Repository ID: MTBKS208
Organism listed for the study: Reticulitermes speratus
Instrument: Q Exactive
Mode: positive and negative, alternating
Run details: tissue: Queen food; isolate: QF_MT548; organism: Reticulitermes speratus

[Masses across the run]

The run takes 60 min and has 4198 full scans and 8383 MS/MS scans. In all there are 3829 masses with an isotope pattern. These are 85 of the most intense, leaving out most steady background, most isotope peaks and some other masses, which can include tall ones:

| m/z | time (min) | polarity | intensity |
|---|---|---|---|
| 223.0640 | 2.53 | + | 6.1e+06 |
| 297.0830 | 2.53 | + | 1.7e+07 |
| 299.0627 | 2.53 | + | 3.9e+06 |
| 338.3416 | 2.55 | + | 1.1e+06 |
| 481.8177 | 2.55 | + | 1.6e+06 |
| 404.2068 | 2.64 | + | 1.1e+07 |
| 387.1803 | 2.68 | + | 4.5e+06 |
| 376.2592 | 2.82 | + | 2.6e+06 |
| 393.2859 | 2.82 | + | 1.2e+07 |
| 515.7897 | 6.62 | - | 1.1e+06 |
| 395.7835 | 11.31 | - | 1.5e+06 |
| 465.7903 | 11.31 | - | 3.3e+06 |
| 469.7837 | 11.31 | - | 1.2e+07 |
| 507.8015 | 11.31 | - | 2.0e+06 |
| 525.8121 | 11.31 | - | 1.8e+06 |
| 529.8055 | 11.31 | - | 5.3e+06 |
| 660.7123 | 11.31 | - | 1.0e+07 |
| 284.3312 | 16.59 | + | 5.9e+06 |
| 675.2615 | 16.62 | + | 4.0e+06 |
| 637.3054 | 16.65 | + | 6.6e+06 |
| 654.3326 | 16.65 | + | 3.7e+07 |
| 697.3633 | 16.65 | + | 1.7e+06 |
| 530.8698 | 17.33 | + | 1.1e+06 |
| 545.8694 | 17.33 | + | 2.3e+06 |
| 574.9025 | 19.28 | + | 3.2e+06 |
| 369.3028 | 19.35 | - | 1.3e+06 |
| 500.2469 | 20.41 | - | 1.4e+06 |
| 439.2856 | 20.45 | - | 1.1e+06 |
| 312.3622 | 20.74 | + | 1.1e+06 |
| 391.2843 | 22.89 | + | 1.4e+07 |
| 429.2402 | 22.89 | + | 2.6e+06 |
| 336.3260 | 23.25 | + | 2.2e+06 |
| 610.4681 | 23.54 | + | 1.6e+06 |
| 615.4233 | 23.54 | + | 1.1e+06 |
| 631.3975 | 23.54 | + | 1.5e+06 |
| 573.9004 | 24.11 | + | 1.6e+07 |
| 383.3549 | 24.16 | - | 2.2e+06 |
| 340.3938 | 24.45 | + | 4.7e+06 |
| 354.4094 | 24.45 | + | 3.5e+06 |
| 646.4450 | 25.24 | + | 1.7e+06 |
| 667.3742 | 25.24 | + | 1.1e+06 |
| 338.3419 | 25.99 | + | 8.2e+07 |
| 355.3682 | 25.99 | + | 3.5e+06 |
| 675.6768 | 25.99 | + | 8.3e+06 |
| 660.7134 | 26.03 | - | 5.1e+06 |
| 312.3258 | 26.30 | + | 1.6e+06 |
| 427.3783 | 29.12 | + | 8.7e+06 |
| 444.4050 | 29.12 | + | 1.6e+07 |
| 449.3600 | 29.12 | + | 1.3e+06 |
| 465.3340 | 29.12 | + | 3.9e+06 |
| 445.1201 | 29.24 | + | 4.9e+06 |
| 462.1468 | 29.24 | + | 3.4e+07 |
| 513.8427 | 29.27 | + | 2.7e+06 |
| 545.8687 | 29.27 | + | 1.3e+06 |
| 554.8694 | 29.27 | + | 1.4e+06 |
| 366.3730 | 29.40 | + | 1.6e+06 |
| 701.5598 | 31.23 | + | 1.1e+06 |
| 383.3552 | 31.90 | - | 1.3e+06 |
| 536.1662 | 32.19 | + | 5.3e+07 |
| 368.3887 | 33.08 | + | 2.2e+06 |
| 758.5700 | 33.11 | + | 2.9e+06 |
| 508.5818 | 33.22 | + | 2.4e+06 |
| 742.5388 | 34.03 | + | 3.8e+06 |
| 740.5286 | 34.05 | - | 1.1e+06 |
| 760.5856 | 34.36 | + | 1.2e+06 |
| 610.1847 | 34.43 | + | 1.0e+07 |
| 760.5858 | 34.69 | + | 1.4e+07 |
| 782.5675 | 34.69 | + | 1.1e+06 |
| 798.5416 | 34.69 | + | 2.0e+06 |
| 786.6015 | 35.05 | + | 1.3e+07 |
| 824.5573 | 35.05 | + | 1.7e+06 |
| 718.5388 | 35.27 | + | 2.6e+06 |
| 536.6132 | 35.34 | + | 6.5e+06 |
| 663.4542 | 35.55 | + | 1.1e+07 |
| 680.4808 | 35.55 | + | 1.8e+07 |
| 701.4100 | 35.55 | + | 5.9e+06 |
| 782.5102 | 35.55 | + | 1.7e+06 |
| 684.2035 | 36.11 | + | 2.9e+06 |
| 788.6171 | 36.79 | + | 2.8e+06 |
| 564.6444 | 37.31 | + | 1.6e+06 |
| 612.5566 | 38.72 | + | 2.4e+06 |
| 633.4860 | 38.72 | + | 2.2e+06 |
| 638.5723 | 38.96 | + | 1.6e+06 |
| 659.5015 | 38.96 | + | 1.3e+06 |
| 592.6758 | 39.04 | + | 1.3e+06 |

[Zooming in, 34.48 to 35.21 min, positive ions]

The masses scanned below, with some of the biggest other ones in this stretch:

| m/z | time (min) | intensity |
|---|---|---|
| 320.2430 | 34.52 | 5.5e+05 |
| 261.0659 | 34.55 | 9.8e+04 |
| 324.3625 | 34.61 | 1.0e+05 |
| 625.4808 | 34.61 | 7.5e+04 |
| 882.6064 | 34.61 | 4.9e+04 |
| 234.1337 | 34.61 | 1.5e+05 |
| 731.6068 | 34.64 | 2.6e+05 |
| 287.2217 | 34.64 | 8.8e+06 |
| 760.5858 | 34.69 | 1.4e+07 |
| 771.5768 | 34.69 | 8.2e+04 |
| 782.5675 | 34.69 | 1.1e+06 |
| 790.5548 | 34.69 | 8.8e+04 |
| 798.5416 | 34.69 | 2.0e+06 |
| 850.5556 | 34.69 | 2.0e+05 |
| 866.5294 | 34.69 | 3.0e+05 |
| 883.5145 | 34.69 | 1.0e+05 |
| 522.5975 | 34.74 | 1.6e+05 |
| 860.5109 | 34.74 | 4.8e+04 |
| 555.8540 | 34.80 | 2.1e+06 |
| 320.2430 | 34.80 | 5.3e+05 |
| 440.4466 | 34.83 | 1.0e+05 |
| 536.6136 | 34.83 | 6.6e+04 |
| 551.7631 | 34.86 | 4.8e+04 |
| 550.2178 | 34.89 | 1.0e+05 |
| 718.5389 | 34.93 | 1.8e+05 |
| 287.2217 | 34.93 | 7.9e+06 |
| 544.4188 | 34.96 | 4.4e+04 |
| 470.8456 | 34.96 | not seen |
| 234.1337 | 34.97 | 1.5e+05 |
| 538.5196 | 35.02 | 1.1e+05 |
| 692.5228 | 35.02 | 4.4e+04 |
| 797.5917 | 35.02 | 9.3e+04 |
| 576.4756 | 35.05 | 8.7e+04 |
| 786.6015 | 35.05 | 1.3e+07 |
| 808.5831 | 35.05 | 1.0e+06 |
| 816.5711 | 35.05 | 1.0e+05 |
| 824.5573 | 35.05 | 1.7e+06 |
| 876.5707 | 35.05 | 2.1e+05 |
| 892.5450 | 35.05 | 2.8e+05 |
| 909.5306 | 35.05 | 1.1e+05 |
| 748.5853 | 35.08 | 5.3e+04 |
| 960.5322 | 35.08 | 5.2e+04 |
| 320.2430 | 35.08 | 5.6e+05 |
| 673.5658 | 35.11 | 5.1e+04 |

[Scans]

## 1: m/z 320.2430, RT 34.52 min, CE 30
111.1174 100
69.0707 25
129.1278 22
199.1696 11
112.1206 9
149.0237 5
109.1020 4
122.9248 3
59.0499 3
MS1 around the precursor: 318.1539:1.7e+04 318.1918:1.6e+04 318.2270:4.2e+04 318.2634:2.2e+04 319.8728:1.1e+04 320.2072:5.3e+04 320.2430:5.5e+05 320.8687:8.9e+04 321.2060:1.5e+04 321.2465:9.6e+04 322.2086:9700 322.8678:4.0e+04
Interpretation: Ion C16H34NO5+, likely [M+NH4]+ of C16H30O5; structure open. Estimated probability 0.96.
Peak assignments:
  m/z 199.1696 C12H23O2+
  m/z 129.1278 C8H17O+
  m/z 111.1174 C8H15+
  m/z 69.0707 C5H9+

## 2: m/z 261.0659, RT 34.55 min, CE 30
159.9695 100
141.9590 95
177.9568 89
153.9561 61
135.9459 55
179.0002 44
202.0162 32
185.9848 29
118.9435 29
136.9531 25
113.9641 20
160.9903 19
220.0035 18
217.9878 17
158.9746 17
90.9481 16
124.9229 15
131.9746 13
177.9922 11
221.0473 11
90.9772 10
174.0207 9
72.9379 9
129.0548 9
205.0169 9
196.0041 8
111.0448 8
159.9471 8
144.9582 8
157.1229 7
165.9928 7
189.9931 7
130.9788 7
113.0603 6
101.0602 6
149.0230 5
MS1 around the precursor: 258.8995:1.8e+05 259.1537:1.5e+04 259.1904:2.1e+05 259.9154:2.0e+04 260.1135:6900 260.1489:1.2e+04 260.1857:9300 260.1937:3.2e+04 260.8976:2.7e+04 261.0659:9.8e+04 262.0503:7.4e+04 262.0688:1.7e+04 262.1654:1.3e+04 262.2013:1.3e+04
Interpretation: Probably not a sample metabolite as such: iron adduct ion, FeC9H19NO4+. Estimated probability 0.83.

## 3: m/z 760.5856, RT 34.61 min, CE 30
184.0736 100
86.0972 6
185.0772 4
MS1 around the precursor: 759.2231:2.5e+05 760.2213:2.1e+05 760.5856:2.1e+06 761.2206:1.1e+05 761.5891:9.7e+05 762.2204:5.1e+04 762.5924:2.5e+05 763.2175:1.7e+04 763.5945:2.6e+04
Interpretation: PC 34:1, C42H82NO8P, [M+H]+; phosphatidylcholine by its class-specific fragments. Only the total of carbons and double bonds is known.
Peak assignments:
  m/z 184.0736 C5H15NO4P+
  m/z 86.0972 C5H12N+

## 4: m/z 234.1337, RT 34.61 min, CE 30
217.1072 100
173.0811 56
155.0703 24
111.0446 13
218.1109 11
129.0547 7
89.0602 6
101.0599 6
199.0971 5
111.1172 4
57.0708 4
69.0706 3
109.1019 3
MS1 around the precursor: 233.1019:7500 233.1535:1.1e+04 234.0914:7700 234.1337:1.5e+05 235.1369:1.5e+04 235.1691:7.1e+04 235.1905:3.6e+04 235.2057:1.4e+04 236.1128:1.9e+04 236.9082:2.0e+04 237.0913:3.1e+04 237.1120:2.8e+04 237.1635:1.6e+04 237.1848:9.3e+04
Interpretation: Composition C10H20NO5+; not identified further. Estimated probability 1.00.
Peak assignments:
  m/z 217.1072 C10H17O5+ loss of NH3
  m/z 199.0971 C10H15O4+ loss of H2O + NH3
  m/z 173.0811 C8H13O4+ loss of C2H7NO
  m/z 155.0703 C8H11O3+
  m/z 129.0547 C6H9O3+
  m/z 111.0446 C6H7O2+
  m/z 101.0599 C5H9O2+
  m/z 89.0602 C4H9O2+

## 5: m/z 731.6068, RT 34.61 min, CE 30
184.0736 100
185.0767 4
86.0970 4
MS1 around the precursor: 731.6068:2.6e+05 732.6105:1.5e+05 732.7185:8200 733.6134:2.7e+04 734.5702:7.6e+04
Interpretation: Fragments are those of a sphingomyelin. Mass fits SM 36:1;O2, C41H83N2O6P, as [M+H]+.
Peak assignments:
  m/z 184.0736 C5H15NO4P+
  m/z 86.0970 C5H12N+

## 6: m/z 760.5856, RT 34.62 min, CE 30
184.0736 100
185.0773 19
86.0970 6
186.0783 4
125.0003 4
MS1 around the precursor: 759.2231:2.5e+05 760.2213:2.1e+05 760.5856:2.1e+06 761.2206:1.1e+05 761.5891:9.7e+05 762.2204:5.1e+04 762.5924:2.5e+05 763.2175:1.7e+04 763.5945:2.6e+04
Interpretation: PC 34:1, C42H82NO8P, [M+H]+; phosphatidylcholine by its class-specific fragments.
Peak assignments:
  m/z 184.0736 C5H15NO4P+
  m/z 86.0970 C5H12N+

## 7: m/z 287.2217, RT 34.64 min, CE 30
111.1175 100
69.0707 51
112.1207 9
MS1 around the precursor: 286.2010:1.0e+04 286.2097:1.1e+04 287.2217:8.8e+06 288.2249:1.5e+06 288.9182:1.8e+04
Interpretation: C16H30O4, seen as [M+H]+; assigned to 2,2,4-Trimethyl-1,3-pentadienol diisobutyrate, CC(C)C(=O)OCC(C)(C)C(OC(=O)C(C)C)C(C)C. Estimated probability 0.93. Likely class: Carboxylic acids and derivatives.
Candidates for C16H30O4 [M+H]+, with the chance of each:
  2,2,4-Trimethyl-1,3-pentadienol diisobutyrate, CC(C)C(=O)OCC(C)(C)C(OC(=O)C(C)C)C(C)C, p=93%
  none of these, p=7%
Peak assignments:
  m/z 111.1175 C8H15+
  m/z 69.0707 C5H9+

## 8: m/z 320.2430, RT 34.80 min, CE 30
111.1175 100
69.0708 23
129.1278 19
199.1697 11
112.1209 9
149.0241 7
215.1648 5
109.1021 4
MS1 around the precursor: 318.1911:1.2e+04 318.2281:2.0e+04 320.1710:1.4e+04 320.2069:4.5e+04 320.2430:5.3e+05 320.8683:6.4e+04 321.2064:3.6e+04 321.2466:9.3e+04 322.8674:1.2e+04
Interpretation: Ion C16H34NO5+, likely [M+NH4]+ of C16H30O5; structure open. Estimated probability 0.95.
Peak assignments:
  m/z 215.1648 C12H23O3+
  m/z 199.1697 C12H23O2+
  m/z 129.1278 C8H17O+
  m/z 111.1175 C8H15+
  m/z 69.0708 C5H9+

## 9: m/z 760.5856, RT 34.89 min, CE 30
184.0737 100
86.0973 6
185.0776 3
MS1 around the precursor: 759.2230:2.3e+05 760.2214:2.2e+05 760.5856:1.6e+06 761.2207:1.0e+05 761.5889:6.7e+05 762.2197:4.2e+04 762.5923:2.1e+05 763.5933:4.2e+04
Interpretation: Level 3: PC 34:1 | C42H82NO8P | [M+H]+.
Peak assignments:
  m/z 184.0737 C5H15NO4P+
  m/z 86.0973 C5H12N+

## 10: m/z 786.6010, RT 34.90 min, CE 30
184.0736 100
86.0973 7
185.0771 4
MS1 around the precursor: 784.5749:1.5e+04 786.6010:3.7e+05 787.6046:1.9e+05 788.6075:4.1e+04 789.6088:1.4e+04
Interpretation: Level 3: PC 36:2 | C44H84NO8P | [M+H]+.
Peak assignments:
  m/z 184.0736 C5H15NO4P+
  m/z 86.0973 C5H12N+

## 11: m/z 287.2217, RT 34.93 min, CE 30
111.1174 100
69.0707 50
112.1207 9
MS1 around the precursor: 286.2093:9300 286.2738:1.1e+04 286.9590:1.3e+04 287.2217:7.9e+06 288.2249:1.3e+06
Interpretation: C16H30O4, seen as [M+H]+; assigned to 2,2,4-Trimethyl-1,3-pentadienol diisobutyrate, CC(C)C(=O)OCC(C)(C)C(OC(=O)C(C)C)C(C)C. Estimated probability 0.93. Likely class: Carboxylic acids and derivatives.
Candidates for C16H30O4 [M+H]+, with the chance of each:
  2,2,4-Trimethyl-1,3-pentadienol diisobutyrate, CC(C)C(=O)OCC(C)(C)C(OC(=O)C(C)C)C(C)C, p=93%
  none of these, p=7%
Peak assignments:
  m/z 111.1174 C8H15+
  m/z 69.0707 C5H9+

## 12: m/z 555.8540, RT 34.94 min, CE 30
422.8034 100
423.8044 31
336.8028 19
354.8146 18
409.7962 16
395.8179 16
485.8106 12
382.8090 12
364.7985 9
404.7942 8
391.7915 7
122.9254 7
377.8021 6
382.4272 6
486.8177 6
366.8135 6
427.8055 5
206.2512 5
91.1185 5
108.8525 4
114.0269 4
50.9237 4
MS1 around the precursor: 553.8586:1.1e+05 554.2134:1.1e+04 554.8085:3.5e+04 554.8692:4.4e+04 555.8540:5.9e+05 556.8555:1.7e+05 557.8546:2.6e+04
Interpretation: Reads as inorganic or metal-containing ion. Estimated probability 0.80.

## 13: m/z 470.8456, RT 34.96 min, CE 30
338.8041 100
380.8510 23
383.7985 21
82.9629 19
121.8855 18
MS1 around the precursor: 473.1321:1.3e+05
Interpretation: Reads as inorganic or metal-containing ion. Estimated probability 0.65.

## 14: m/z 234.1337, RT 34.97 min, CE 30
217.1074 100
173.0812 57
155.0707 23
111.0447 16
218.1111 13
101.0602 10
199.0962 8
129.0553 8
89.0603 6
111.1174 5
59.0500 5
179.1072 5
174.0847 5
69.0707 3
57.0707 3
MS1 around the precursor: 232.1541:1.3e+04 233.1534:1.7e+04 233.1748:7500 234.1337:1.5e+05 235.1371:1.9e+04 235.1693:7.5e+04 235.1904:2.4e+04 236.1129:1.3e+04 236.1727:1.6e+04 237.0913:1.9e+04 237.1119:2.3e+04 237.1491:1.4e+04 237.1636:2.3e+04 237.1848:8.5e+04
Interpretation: Composition C10H20NO5+; not identified further. Estimated probability 1.00.
Peak assignments:
  m/z 217.1074 C10H17O5+ loss of NH3
  m/z 199.0962 C10H15O4+ loss of H2O + NH3
  m/z 173.0812 C8H13O4+ loss of C2H7NO
  m/z 155.0707 C8H11O3+
  m/z 129.0553 C6H9O3+
  m/z 111.1174 C8H15+
  m/z 111.0447 C6H7O2+
  m/z 101.0602 C5H9O2+
  m/z 89.0603 C4H9O2+
  m/z 59.0500 C3H7O+

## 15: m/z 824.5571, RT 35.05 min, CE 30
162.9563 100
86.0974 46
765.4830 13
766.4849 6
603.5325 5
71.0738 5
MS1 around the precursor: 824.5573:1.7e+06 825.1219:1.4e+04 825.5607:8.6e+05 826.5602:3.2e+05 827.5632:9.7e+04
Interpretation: Comes out with scan 10, and together they fit one molecule, C44H84NO8P, as [M+H]+ there and [M+K]+ here. Lipid PC 36:2 (C44H84NO8P, [M+K]+); chains and positions are not fixed. This ion alone may not settle the call. Estimated probability 0.90.
Peak assignments:
  m/z 162.9563 C2H5KO4P+
  m/z 86.0974 C5H12N+

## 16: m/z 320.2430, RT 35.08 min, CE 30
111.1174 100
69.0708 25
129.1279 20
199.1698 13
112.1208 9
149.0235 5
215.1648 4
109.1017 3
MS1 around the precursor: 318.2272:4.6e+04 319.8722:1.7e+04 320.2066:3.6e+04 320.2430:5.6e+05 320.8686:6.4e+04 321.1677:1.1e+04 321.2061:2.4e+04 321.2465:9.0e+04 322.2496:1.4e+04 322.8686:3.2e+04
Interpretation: Ion C16H34NO5+, likely [M+NH4]+ of C16H30O5; structure open. Estimated probability 0.96.
Peak assignments:
  m/z 199.1698 C12H23O2+
  m/z 129.1279 C8H17O+
  m/z 111.1174 C8H15+
  m/z 69.0708 C5H9+

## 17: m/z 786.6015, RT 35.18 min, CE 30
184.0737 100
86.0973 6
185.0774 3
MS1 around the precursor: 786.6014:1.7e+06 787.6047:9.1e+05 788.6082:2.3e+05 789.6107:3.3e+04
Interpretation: [M+H]+ of PC 36:2, C44H84NO8P (rule-based lipid annotation).
Peak assignments:
  m/z 184.0737 C5H15NO4P+
  m/z 86.0973 C5H12N+

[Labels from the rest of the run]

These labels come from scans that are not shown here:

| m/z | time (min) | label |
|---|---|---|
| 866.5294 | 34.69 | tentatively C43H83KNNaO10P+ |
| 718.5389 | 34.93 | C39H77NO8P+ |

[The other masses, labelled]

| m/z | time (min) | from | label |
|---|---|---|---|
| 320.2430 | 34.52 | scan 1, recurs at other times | probably C16H30O5 [M+NH4]+ (perhaps background, or a peak's tail) |
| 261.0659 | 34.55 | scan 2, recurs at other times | probably an iron adduct ion (perhaps background, or a peak's tail) |
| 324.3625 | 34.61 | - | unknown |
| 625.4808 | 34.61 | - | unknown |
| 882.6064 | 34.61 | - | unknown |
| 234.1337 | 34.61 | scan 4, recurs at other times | C10H20NO5+ (perhaps background, or a peak's tail) |
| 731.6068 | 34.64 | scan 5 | SM 36:1;O2, C41H83N2O6P [M+H]+ |
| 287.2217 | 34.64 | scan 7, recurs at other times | 2,2,4-Trimethyl-1,3-pentadienol diisobutyrate, C16H30O4 [M+H]+, usually a lab contaminant (perhaps background, or a peak's tail) |
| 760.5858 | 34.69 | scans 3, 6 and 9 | PC 34:1, C42H82NO8P [M+H]+ |
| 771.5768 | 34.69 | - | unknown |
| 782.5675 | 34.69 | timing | probably [M+Na]+ of the molecule that gives 760.5858 (PC 34:1) |
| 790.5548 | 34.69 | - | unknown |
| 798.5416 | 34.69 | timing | probably [M+K]+ of the molecule that gives 760.5858 (PC 34:1) |
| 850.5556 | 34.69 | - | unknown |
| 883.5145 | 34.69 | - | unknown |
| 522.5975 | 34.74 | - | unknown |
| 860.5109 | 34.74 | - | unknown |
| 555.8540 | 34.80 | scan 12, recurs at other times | probably an inorganic or metal-containing ion (perhaps background, or a peak's tail) |
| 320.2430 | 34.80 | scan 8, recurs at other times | probably C16H30O5 [M+NH4]+ (perhaps background, or a peak's tail) |
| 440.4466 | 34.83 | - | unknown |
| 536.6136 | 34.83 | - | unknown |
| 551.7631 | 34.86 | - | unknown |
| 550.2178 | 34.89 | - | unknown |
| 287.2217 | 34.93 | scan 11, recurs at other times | 2,2,4-Trimethyl-1,3-pentadienol diisobutyrate, C16H30O4 [M+H]+, usually a lab contaminant (perhaps background, or a peak's tail) |
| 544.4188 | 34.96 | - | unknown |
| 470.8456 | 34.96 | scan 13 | probably an inorganic or metal-containing ion (not in the survey scan, so doubtful) |
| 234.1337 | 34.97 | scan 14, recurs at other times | C10H20NO5+ (perhaps background, or a peak's tail) |
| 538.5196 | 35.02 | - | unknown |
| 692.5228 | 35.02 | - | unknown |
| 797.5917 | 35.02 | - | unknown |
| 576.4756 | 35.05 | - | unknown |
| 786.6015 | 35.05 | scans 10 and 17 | PC 36:2, C44H84NO8P [M+H]+ |
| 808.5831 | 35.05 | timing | probably [M+Na]+ of the molecule that gives 786.6015 (PC 36:2) |
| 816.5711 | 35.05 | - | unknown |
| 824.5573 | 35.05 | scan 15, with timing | probably [M+K]+ of the molecule that gives 786.6015 (PC 36:2) |
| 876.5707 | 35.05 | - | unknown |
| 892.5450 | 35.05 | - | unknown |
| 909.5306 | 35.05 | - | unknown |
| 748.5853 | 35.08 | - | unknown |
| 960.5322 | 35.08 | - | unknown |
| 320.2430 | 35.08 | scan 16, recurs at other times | probably C16H30O5 [M+NH4]+ (perhaps background, or a peak's tail) |
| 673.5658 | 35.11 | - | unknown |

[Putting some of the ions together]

- At 34.69 min, 3 masses probably come from one molecule, PC 34:1 (C42H82NO8P): 760.5858 [M+H]+, 782.5675 [M+Na]+ and 798.5416 [M+K]+.
- At 35.05 min, 3 masses probably come from one molecule, PC 36:2 (C44H84NO8P): 786.6015 [M+H]+, 808.5831 [M+Na]+ and 824.5573 [M+K]+.